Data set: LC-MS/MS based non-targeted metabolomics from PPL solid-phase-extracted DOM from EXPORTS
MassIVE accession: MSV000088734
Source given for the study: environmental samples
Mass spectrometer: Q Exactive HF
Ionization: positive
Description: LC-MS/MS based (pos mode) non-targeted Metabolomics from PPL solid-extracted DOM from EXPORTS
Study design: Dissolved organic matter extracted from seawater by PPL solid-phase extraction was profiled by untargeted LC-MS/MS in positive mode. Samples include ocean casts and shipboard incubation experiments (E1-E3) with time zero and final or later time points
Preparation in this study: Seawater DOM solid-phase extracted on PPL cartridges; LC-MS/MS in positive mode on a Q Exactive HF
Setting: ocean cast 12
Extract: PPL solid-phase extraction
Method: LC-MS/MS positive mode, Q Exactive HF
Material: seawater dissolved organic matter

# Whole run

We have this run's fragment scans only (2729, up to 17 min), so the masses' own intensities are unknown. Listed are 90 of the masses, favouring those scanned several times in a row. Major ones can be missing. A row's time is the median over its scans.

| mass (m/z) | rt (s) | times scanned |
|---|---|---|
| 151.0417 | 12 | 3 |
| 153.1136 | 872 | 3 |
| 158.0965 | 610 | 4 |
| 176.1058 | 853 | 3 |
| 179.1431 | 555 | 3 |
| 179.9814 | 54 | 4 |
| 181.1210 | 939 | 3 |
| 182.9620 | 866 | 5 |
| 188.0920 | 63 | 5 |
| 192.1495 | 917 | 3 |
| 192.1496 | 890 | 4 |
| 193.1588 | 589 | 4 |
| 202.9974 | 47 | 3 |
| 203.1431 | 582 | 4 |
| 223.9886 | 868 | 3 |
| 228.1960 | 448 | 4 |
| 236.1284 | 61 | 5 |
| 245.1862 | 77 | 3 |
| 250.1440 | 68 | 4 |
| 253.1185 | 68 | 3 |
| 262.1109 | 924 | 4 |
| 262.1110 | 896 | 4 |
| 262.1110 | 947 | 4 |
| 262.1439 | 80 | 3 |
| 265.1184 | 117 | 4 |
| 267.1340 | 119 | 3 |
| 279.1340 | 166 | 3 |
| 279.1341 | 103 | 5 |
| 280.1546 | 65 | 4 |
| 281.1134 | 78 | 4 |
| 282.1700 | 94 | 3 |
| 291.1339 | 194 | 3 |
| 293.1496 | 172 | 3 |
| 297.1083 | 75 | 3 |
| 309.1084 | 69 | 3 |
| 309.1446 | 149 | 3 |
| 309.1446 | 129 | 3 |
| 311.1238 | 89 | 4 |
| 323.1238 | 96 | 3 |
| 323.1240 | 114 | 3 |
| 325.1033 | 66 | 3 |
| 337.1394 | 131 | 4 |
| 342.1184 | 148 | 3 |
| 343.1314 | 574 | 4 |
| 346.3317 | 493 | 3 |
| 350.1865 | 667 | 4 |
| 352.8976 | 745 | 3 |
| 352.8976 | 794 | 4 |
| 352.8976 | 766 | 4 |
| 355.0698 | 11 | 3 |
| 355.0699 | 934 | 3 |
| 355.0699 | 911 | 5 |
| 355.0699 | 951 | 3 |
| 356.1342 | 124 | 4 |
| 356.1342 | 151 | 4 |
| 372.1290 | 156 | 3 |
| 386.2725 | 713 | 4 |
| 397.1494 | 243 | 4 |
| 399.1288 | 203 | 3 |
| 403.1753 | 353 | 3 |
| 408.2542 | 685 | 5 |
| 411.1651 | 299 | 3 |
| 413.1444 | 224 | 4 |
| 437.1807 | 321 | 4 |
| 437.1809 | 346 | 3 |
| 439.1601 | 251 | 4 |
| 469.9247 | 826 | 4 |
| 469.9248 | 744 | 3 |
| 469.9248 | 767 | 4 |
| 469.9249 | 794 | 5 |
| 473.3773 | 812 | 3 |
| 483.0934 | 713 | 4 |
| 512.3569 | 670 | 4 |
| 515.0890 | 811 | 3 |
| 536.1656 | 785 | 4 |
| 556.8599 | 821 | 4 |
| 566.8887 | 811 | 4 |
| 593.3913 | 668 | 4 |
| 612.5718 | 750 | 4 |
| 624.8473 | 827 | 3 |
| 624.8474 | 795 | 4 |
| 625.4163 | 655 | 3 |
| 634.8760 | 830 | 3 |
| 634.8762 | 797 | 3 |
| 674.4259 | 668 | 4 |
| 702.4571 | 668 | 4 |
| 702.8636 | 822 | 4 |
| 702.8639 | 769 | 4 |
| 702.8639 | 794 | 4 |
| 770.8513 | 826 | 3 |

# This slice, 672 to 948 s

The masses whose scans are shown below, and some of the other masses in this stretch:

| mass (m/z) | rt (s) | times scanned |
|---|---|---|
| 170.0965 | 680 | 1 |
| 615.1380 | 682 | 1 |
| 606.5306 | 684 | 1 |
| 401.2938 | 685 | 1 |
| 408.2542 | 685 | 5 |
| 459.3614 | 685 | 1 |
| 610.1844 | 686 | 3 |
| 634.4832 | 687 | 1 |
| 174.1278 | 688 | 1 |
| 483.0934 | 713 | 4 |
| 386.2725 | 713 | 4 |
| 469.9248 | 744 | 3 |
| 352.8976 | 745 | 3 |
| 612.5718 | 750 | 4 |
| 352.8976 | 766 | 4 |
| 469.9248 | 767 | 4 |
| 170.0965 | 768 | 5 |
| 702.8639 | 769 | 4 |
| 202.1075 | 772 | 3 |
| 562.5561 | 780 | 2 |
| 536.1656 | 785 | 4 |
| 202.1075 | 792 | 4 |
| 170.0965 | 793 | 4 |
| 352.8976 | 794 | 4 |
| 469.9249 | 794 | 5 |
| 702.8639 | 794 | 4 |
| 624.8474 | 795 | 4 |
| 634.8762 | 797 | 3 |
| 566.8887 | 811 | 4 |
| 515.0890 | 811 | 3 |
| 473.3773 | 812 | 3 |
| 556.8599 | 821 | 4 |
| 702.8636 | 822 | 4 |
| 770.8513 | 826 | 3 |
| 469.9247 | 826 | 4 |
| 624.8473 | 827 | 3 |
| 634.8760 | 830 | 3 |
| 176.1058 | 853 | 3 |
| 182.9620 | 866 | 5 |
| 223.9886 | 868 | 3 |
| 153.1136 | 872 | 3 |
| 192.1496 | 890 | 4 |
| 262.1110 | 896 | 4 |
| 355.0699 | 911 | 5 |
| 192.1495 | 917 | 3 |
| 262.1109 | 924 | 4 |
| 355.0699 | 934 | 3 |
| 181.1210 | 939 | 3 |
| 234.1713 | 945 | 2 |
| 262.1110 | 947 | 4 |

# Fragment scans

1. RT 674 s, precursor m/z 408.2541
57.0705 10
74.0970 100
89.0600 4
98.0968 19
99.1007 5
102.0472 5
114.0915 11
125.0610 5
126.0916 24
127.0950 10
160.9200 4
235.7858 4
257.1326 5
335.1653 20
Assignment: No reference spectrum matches. Ranked ion formulas (unconfirmed): C26H34NO3+ 0.56. If right, neutral C26H33NO3, [M+H]+. Assuming C26H34NO3+: peaks explained: 335.1653 C22H23O3+, 126.0916 C7H12NO+, 125.0610 C7H9O2+, 114.0915 C6H12NO+, 98.0968 C6H12N+, 74.0970 C4H12N+, 57.0705 C4H9+.

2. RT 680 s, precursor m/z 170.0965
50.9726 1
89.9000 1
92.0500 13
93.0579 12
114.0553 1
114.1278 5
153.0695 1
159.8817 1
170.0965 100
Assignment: Tentative composition C12H12N+. The call may need more than this one scan. Confidence 0.70.
Peaks:
  92.0500 = C6H6N+ (C6H6 lost)
  93.0579 = C6H7N+•
  153.0695 = C12H9+ (NH3 lost)
  170.0965 = C12H12N+ precursor

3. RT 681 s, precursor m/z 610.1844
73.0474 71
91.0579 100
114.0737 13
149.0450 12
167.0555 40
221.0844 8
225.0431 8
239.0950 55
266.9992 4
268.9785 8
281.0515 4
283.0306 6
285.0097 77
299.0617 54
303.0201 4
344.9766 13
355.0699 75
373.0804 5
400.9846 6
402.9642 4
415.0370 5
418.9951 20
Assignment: Likely siloxane background ion. Confidence 0.95.

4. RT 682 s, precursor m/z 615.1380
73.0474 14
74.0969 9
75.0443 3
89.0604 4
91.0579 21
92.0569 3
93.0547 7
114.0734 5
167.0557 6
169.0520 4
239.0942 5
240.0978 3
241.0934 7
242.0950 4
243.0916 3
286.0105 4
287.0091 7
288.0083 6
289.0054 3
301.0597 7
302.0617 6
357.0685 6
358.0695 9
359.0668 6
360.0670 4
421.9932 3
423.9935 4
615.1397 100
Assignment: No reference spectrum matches. Formula: undetermined. Fragments with one fitting formula: 93.0547 C3H9O3+, 89.0604 C4H9O2+, 75.0443 C3H7O2+, 74.0969 C4H12N+. Possible markers: 89.0604 (polyethylene glycol unit).

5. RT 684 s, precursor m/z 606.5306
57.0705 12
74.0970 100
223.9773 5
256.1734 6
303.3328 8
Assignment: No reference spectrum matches. Ranked ion formulas (unconfirmed): C34H72NO7+ 0.39. Fragments with one fitting formula: 74.0970 C4H12N+, 57.0705 C4H9+.

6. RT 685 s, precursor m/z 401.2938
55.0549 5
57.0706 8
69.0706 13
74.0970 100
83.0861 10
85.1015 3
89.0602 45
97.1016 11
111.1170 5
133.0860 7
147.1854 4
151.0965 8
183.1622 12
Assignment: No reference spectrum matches. Formula: undetermined. Fragments with one fitting formula: 133.0860 C6H13O3+, 97.1016 C7H13+, 89.0602 C4H9O2+, 83.0861 C6H11+, 74.0970 C4H12N+, 69.0706 C5H9+. Possible markers: 89.0602 (polyethylene glycol unit).

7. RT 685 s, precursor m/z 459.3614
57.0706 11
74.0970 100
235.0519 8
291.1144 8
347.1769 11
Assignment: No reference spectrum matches. Ranked ion formulas (unconfirmed): C25H51N2O3S+ 0.10. Fragments with one fitting formula: 74.0970 C4H12N+.

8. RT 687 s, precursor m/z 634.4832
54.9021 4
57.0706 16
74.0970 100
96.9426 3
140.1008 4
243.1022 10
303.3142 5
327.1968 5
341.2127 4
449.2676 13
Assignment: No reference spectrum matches. Ranked ion formulas (unconfirmed): C41H64NO4+ 0.47. Fragments with one fitting formula: 74.0970 C4H12N+.

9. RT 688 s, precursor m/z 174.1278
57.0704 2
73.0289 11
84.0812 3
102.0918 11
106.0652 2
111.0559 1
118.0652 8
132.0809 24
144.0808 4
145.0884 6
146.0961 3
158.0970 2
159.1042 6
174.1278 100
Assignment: Likely 2,2,4-Trimethyl-1,2-dihydroquinoline, CC1=CC(C)(C)Nc2ccccc21 (C12H15N, [M+H]+). Confidence 0.76. Class: Quinolines and derivatives.
Peaks:
  57.0704 = C4H9+
  84.0812 = C5H10N+ (C7H6 lost)
  106.0652 = C7H8N+ (C5H8 lost)
  118.0652 = C8H8N+ (C4H8 lost)
  132.0809 = C9H10N+ (C3H6 lost)
  144.0808 = C10H10N+ (C2H6 lost)
  145.0884 = C10H11N+•
  146.0961 = C10H12N+ (C2H4 lost)
  158.0970 = C11H12N+ (CH4 lost)
  159.1042 = C11H13N+•
  174.1278 = C12H16N+ precursor
Chance of each structure for C12H15N [M+H]+:
  2,2,4-Trimethyl-1,2-dihydroquinoline, CC1=CC(C)(C)Nc2ccccc21 0.76
  none of these 0.24

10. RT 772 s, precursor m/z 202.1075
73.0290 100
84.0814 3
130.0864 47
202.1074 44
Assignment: Ion formula C9H16NO4+; adduct and structure open. Confidence 0.99. Class: Carboxylic acids and derivatives.
Peaks:
  73.0290 = C3H5O2+
  130.0864 = C6H12NO2+ (C3H4O2 lost)
  202.1074 = C9H16NO4+ precursor

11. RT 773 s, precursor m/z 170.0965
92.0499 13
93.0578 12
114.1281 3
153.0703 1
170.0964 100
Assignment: Ion formula C12H12N+; adduct and structure open. Confidence 1.00. Class: Benzene and substituted derivatives.
Peaks:
  92.0499 = C6H6N+ (C6H6 lost)
  93.0578 = C6H7N+•
  153.0703 = C12H9+ (NH3 lost)
  170.0964 = C12H12N+ precursor

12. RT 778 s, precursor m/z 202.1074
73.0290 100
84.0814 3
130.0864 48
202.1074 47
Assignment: Ion formula C9H16NO4+; adduct and structure open. Confidence 0.99. Class: Carboxylic acids and derivatives.
Peaks:
  73.0290 = C3H5O2+
  130.0864 = C6H12NO2+ (C3H4O2 lost)
  202.1074 = C9H16NO4+ precursor

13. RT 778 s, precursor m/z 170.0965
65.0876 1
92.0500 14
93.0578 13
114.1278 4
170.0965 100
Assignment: Ion formula C12H12N+; adduct and structure open. Confidence 1.00. Class: Benzene and substituted derivatives.
Peaks:
  92.0500 = C6H6N+ (C6H6 lost)
  93.0578 = C6H7N+•
  170.0965 = C12H12N+ precursor

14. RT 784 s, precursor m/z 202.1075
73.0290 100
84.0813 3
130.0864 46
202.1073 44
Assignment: Ion formula C9H16NO4+; adduct and structure open. Confidence 0.99. Class: Carboxylic acids and derivatives.
Peaks:
  73.0290 = C3H5O2+
  130.0864 = C6H12NO2+ (C3H4O2 lost)
  202.1073 = C9H16NO4+ precursor

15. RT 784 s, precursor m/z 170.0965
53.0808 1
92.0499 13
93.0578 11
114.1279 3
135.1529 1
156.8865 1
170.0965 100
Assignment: Ion formula C12H12N+; adduct and structure open. Confidence 1.00. Class: Benzene and substituted derivatives.
Peaks:
  92.0499 = C6H6N+ (C6H6 lost)
  93.0578 = C6H7N+•
  170.0965 = C12H12N+ precursor

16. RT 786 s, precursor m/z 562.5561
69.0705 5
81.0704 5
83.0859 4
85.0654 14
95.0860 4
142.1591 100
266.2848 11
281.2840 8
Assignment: Tentative composition C37H72NO2+. Confidence 0.69.
Peaks:
  69.0705 = C5H9+
  81.0704 = C6H9+
  83.0859 = C6H11+
  85.0654 = C5H9O+
  142.1591 = C9H20N+
  266.2848 = C18H36N+
  281.2840 = C19H37O+

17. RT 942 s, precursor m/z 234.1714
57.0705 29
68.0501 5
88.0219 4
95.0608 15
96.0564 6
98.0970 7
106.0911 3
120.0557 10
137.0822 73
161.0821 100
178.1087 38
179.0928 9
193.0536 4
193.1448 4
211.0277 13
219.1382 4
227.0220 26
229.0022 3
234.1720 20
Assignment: Ion C12H20N5+, likely [M+H]+ of C12H19N5; structure open. Confidence 0.75.
Peaks:
  57.0705 = C4H9+
  68.0501 = C4H6N+
  95.0608 = C5H7N2+
  96.0564 = C4H6N3+
  98.0970 = C6H12N+
  120.0557 = C6H6N3+
  137.0822 = C6H9N4+ (C6H11N lost)
  161.0821 = C8H9N4+ (C4H11N lost)
  178.1087 = C8H12N5+ (C4H8 lost)
  234.1720 = C12H20N5+ precursor

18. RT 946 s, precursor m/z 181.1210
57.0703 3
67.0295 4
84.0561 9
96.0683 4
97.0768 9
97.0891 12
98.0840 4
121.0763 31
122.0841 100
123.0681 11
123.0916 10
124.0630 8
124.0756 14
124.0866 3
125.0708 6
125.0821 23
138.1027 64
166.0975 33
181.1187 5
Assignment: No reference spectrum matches. Formula: undetermined. Fragments with one fitting formula: 166.0975 C8H12N3O+, 138.1027 C7H12N3+, 125.0821 C5H9N4+, 123.0916 C7H11N2+, 121.0763 C7H9N2+, 84.0561 C3H6N3+.

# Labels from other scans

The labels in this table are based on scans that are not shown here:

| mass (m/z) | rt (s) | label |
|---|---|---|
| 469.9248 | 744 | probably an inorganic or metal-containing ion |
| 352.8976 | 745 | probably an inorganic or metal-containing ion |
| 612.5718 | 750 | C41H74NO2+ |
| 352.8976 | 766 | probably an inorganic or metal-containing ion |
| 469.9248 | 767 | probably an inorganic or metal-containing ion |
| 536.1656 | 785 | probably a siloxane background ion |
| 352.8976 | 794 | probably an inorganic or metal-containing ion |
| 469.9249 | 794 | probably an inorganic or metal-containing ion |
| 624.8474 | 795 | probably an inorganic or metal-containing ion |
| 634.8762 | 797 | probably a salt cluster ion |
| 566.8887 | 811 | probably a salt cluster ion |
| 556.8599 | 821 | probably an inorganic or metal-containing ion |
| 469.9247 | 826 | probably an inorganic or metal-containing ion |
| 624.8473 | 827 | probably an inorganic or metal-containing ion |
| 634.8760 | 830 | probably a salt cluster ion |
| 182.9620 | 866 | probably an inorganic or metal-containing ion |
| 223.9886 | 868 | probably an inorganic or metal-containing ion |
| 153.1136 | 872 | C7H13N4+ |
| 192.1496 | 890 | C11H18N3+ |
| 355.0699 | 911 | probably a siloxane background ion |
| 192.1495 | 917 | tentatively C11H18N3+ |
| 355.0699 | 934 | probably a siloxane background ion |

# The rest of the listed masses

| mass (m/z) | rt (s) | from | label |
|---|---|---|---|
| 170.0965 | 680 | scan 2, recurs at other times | tentatively C12H12N+ (perhaps background, or a peak's tail) |
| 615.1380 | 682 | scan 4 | unknown |
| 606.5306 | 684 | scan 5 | unknown |
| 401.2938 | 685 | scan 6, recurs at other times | unknown (perhaps background, or a peak's tail) |
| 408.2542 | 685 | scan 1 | unknown |
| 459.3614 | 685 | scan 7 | unknown |
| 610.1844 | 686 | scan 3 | probably a siloxane background ion |
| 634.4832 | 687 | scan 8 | unknown |
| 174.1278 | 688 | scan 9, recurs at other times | likely 2,2,4-Trimethyl-1,2-dihydroquinoline, C12H15N [M+H]+, usually a lab contaminant (perhaps background, or a peak's tail) |
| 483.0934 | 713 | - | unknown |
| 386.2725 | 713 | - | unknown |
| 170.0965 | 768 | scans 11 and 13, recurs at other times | C12H12N+ (perhaps background, or a peak's tail) |
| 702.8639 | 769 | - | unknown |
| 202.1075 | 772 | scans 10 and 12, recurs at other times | C9H16NO4+ (perhaps background, or a peak's tail) |
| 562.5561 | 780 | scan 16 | tentatively C37H72NO2+ |
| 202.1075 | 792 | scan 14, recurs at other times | C9H16NO4+ (perhaps background, or a peak's tail) |
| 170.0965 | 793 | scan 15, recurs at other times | C12H12N+ (perhaps background, or a peak's tail) |
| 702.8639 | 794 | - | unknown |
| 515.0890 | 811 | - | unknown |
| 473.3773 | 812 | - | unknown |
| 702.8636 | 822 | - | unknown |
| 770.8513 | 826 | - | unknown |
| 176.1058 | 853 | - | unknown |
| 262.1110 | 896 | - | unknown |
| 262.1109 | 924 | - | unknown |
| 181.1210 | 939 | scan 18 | unknown |
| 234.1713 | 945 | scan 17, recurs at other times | probably C12H19N5 [M+H]+ (perhaps background, or a peak's tail) |
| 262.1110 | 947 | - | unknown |